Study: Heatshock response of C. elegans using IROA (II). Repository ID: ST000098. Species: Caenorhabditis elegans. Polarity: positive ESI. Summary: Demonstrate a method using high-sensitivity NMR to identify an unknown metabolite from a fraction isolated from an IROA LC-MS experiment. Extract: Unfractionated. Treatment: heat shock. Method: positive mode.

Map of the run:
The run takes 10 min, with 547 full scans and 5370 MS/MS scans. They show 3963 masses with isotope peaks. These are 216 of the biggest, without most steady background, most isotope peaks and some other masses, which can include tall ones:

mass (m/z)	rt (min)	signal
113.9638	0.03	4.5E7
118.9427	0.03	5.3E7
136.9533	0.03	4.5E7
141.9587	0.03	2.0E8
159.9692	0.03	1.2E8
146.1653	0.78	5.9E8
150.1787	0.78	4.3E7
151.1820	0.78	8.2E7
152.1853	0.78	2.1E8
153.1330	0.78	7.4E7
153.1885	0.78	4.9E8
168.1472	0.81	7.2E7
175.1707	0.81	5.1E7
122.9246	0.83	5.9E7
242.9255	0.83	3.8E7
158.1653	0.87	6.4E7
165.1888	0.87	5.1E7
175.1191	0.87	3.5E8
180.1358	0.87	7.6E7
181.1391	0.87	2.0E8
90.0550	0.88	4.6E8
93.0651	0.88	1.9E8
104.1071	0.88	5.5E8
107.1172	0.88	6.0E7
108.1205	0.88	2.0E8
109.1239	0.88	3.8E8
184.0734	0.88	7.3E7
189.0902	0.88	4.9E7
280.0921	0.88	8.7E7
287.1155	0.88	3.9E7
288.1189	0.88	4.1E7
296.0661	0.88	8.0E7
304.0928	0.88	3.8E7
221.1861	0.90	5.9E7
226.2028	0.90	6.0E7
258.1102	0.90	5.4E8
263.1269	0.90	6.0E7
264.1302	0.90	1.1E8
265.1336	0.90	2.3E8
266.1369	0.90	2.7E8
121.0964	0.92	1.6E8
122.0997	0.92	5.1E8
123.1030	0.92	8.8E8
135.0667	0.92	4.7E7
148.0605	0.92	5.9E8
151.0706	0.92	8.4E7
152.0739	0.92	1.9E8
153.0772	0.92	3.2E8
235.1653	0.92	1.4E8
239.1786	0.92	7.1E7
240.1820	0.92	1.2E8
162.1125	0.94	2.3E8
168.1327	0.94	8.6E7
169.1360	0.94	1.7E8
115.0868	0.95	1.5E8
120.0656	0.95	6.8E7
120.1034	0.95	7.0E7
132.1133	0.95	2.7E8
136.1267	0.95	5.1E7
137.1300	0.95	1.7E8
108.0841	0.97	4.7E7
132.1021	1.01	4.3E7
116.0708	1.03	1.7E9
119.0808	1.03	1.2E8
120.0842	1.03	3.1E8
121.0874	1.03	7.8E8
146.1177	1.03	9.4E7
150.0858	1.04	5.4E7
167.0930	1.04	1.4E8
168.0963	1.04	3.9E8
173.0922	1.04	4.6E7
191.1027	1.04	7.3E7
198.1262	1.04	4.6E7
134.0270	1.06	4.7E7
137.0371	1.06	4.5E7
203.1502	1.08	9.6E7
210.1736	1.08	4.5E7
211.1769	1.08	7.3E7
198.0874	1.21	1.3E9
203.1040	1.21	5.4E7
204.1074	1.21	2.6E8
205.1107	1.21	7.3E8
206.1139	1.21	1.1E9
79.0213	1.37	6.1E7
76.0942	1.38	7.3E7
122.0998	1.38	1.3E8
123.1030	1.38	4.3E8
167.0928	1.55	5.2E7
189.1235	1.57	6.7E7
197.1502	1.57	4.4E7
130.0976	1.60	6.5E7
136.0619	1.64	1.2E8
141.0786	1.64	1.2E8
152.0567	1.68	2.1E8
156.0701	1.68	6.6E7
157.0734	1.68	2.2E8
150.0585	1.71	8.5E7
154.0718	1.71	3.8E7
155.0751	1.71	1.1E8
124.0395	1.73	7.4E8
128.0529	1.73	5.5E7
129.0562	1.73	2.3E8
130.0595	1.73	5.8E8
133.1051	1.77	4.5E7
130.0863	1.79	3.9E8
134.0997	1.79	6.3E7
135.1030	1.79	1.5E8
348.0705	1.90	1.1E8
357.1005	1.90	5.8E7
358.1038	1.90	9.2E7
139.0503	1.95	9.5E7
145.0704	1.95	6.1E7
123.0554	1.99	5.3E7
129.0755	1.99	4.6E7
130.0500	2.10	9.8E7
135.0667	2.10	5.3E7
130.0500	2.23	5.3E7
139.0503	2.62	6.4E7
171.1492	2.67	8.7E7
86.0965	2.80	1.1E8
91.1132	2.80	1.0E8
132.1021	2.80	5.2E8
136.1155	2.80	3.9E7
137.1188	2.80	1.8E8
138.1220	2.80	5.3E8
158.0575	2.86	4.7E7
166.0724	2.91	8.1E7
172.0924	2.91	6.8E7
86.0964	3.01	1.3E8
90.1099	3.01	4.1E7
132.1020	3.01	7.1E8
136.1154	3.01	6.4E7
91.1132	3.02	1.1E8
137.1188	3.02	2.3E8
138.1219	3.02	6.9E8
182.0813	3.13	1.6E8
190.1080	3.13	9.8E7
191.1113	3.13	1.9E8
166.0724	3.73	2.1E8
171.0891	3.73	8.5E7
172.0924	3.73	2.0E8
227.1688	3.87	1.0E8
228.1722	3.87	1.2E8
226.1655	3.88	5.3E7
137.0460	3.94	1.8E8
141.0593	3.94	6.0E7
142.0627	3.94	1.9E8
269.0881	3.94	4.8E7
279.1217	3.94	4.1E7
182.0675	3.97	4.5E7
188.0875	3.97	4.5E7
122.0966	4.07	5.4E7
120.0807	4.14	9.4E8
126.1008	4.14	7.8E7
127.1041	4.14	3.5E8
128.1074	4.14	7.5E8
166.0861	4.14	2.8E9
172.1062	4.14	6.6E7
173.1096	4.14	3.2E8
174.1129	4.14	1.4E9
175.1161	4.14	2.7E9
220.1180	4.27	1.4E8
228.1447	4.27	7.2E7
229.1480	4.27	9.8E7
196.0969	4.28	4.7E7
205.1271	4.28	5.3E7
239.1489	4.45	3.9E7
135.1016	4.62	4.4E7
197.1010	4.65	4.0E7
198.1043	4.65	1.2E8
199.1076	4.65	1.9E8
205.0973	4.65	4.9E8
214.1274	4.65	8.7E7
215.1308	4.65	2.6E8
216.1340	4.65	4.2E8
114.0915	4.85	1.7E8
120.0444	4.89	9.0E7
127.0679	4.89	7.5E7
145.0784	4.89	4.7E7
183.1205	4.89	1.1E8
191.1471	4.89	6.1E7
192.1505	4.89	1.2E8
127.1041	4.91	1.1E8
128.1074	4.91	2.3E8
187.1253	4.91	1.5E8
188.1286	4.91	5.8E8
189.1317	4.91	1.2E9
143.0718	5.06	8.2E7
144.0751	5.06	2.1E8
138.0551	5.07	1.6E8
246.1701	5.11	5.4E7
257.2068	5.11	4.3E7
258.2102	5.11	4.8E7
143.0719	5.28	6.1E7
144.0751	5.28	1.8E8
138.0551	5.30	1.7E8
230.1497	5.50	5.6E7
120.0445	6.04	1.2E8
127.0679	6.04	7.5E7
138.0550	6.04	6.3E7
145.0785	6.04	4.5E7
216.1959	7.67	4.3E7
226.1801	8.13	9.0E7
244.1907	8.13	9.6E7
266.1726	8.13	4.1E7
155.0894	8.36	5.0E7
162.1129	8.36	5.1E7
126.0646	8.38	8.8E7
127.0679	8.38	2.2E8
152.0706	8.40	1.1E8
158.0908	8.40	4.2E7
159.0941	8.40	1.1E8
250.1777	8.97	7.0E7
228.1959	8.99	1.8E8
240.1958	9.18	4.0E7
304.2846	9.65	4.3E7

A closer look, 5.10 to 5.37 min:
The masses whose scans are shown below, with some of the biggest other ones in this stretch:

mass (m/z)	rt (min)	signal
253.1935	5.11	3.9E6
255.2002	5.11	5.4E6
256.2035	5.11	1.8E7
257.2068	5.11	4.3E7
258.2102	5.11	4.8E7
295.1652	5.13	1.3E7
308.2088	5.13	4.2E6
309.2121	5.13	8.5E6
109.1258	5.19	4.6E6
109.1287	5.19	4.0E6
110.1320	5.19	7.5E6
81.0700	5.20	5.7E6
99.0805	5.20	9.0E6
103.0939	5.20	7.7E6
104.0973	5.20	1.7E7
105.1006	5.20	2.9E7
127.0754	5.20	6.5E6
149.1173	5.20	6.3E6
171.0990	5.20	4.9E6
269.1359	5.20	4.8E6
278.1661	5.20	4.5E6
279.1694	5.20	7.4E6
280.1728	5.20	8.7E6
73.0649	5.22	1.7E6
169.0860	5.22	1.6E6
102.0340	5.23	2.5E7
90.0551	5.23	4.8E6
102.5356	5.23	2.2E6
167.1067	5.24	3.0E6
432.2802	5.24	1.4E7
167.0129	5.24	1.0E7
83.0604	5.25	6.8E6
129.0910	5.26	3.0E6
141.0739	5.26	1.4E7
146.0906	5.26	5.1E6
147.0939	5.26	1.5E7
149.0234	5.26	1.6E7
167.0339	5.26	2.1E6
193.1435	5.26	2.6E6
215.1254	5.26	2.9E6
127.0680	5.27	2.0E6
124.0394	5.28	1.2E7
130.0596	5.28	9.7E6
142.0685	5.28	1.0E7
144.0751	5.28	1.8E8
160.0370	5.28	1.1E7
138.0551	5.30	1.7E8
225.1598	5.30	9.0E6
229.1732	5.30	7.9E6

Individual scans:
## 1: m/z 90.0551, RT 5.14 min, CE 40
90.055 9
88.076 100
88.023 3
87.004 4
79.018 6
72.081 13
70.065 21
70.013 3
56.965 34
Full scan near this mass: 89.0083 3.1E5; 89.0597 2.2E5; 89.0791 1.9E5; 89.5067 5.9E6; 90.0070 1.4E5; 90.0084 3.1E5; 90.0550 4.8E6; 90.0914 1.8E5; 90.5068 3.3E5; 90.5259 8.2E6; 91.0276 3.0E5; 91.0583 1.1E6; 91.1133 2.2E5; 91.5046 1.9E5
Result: No confident formula. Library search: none. The spectrum may be mixed.

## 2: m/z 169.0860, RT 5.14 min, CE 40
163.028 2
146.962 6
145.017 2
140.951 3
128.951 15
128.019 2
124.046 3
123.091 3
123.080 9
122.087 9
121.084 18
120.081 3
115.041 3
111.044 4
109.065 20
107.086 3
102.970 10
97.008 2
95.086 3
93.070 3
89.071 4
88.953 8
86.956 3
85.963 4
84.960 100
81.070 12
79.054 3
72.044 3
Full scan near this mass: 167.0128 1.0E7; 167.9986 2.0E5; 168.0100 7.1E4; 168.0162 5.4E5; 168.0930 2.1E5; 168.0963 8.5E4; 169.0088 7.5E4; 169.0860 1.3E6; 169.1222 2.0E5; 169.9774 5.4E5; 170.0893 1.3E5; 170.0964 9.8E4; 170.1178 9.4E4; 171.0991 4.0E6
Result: C9H13O3+; most likely C9H12O3 as [M+H]+. No structure assigned. Some main peaks are unassigned, so the spectrum may be mixed.

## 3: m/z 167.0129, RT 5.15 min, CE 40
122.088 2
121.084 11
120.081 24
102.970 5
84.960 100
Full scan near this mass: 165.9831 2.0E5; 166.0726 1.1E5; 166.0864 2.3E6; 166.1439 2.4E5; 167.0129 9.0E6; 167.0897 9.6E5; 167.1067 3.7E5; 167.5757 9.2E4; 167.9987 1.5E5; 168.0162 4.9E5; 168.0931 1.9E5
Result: Probably not a sample metabolite as such: calcium adduct ion, CaC5H7N2O2+. Confidence 0.86.

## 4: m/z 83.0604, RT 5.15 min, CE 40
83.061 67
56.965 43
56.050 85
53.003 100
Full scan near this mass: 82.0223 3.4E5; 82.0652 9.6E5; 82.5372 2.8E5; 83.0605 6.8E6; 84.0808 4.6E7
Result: C4H7N2+; most likely C4H6N2 as [M+H]+. No structure assigned.

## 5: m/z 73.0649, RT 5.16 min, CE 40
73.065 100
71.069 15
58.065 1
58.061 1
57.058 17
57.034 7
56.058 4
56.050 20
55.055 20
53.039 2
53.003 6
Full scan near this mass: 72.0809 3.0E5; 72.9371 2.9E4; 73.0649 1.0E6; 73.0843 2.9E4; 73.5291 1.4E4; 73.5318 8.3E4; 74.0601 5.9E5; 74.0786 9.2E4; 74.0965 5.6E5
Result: C4H9O+; most likely C4H8O as [M+H]+. No structure assigned.

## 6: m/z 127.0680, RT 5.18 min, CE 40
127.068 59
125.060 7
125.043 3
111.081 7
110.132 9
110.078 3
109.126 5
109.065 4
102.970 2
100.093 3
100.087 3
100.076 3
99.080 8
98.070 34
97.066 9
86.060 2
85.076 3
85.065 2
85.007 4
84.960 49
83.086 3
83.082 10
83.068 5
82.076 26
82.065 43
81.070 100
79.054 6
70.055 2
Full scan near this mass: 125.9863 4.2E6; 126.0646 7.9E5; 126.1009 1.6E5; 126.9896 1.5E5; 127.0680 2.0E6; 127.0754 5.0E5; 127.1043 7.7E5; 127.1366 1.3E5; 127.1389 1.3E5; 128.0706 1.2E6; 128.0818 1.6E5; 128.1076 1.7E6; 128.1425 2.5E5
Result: No confident formula. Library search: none. The spectrum may be mixed.

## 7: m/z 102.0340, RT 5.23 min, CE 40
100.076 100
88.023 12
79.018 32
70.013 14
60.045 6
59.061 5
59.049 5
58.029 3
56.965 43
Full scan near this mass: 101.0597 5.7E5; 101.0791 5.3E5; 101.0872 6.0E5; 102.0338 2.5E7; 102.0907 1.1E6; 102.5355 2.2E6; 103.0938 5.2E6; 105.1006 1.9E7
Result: No confident formula. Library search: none.

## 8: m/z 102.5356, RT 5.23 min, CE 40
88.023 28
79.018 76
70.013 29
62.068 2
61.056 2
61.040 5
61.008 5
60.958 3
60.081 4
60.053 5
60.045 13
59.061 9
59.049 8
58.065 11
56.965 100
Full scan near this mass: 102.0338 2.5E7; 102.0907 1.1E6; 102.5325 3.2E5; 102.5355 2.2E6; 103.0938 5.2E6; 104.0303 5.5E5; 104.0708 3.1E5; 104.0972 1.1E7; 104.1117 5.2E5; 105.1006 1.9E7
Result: No confident formula. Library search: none. The spectrum may be mixed.

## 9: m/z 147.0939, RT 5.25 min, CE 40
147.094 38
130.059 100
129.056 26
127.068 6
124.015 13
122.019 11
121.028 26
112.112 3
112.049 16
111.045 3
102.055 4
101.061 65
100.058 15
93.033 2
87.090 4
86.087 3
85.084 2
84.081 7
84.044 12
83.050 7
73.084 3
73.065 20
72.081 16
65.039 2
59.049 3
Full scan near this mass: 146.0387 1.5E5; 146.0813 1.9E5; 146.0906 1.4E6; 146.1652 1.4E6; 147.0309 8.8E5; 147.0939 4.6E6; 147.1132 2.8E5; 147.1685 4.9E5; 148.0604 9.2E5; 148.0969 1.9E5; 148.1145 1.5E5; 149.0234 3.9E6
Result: By mass alone: 84.081 C5H10N+, 72.081 C4H10N+. No confident formula. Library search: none.

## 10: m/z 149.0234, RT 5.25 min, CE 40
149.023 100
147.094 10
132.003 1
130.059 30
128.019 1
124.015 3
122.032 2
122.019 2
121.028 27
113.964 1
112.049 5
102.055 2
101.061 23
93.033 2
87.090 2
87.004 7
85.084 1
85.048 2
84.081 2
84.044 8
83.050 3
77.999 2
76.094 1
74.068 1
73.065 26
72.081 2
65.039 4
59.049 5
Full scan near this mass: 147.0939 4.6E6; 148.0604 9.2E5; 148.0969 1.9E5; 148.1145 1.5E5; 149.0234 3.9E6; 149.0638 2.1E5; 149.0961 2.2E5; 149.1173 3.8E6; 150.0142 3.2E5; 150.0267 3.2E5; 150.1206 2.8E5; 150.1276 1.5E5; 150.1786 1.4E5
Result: Tentative composition C8H5O3+. The spectrum may be mixed.

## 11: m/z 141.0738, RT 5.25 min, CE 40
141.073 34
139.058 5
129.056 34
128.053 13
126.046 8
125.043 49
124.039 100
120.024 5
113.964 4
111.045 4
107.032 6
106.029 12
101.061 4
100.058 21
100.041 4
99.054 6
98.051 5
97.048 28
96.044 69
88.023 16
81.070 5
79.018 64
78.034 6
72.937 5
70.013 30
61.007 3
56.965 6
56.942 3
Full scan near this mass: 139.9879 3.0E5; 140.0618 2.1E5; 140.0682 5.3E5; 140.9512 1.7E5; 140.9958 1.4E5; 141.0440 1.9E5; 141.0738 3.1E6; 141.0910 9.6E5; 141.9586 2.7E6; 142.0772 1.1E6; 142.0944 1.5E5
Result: No confident formula. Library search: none.

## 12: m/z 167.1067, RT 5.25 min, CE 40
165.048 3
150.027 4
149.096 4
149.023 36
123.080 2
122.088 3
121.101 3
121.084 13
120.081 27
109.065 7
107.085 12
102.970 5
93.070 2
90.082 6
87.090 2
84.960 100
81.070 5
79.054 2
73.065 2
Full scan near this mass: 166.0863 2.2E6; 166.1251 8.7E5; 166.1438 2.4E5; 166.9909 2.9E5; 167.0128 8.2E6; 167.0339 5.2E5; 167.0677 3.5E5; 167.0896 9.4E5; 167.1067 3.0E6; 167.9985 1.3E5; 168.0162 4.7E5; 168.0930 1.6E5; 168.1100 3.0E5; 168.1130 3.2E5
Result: By mass alone: 120.081 C8H10N+, 109.065 C7H9O+, 107.085 C8H11+. Commonly read as 120.081 (phenylalanine immonium), though other structures fit. No confident formula. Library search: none. The spectrum may be mixed.

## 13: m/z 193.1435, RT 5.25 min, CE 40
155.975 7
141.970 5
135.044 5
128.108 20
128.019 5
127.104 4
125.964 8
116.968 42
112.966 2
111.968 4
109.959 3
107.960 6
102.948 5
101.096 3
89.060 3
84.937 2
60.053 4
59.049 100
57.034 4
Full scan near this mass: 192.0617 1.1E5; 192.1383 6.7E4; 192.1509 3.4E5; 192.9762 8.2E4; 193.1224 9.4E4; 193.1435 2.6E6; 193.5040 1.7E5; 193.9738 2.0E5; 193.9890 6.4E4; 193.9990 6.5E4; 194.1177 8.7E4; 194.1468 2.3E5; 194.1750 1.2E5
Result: Tentative composition C9H21O4+. Confidence 0.84. Class: Organooxygen compounds.
Peaks: 59.049 = C3H7O+ (C6H14O3 lost)
Candidates for C9H20O4 [M+H]+, with the chance of each: 2-[2-(2-hydroxypropoxy)propoxy]propan-1-ol, CC(O)COC(C)COC(C)CO 0.18; none of these 0.82

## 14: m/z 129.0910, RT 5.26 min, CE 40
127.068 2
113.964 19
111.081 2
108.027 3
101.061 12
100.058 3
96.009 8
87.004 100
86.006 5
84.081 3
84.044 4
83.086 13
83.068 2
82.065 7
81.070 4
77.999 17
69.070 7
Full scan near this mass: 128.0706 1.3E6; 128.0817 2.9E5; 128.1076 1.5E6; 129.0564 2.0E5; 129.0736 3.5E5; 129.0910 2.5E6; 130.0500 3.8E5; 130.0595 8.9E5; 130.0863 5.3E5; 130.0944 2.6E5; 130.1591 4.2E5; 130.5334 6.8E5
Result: Tentative composition C7H13O2+. Some main peaks are unassigned, so the spectrum may be mixed.

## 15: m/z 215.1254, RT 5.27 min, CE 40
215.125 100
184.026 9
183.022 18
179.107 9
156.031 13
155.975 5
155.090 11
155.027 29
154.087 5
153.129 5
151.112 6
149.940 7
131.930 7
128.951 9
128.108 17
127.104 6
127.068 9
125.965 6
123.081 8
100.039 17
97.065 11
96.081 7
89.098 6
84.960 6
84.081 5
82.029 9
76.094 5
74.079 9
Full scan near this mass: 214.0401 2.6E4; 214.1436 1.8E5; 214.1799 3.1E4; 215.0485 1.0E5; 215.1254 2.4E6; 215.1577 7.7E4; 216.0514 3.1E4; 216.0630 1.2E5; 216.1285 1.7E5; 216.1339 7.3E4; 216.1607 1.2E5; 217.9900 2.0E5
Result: By mass alone: 154.087 C8H12NO2+, 96.081 C6H10N+, 84.081 C5H10N+. Commonly read as 84.081 (lysine or pipecolate immonium), though other structures fit. No confident formula. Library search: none.

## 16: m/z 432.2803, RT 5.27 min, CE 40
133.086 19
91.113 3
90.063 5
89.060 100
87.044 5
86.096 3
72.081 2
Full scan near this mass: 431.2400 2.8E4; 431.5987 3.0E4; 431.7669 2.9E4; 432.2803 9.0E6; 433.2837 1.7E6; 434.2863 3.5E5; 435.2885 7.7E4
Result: [M+NH4]+ of C18H38O10, probably Nonaethylene glycol, OCCOCCOCCOCCOCCOCCOCCOCCOCCO. Confidence 0.83. Class: Organooxygen compounds.
Peaks: 87.044 = C4H7O2+; 89.060 = C4H9O2+ (*CCOCCO); 133.086 = C6H13O3+ (*CCOCCOCCO)
Candidates for C18H38O10 [M+NH4]+, with the chance of each: Nonaethylene glycol, OCCOCCOCCOCCOCCOCCOCCOCCOCCO 0.83; none of these 0.17

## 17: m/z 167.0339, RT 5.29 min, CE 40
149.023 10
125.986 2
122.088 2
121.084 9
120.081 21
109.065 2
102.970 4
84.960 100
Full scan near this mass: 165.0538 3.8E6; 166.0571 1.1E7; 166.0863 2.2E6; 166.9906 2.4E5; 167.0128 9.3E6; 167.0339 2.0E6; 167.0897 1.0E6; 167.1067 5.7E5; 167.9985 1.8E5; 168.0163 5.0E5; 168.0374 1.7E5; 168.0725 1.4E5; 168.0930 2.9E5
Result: Likely inorganic or metal-containing ion. Confidence 0.80. The spectrum may be mixed.

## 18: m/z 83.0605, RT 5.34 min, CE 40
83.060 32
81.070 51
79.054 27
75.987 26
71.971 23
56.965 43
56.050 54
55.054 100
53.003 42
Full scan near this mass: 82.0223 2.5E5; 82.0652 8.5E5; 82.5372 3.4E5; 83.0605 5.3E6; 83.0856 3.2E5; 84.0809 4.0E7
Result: C4H7N2+; most likely C4H6N2 as [M+H]+. No structure assigned. Some main peaks are unassigned, so the spectrum may be mixed.

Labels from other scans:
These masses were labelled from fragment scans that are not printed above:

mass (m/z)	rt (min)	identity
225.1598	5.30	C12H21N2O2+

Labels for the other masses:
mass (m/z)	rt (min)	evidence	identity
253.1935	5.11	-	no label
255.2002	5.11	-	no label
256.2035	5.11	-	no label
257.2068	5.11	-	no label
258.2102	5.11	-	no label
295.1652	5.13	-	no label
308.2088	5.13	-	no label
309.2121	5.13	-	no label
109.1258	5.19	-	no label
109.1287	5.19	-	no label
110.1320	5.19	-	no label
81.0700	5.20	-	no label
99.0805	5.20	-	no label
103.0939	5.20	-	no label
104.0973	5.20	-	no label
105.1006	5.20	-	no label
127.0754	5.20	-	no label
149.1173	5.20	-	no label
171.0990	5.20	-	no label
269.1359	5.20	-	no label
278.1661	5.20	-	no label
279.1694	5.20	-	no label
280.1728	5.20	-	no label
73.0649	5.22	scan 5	probably C4H8O [M+H]+
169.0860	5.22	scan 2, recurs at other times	probably C9H12O3 [M+H]+ (the spectrum may be mixed) (perhaps background, or a peak's tail)
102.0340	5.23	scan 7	no label
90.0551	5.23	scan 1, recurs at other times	no label (perhaps background, or a peak's tail)
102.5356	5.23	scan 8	no label
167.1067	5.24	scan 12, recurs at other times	no label (perhaps background, or a peak's tail)
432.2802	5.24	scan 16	likely Nonaethylene glycol, C18H38O10 [M+NH4]+, usually a lab contaminant
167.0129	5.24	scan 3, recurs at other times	probably a calcium adduct ion (perhaps background, or a peak's tail)
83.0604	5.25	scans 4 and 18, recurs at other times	probably C4H6N2 [M+H]+ (perhaps background, or a peak's tail)
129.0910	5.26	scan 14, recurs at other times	tentatively C7H13O2+ (the spectrum may be mixed) (perhaps background, or a peak's tail)
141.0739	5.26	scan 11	no label
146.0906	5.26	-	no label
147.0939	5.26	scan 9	no label
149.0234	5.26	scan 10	tentatively C8H5O3+ (the spectrum may be mixed)
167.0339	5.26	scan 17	probably an inorganic or metal-containing ion
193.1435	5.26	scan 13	tentatively C9H21O4+
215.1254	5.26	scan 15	no label
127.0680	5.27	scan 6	no label
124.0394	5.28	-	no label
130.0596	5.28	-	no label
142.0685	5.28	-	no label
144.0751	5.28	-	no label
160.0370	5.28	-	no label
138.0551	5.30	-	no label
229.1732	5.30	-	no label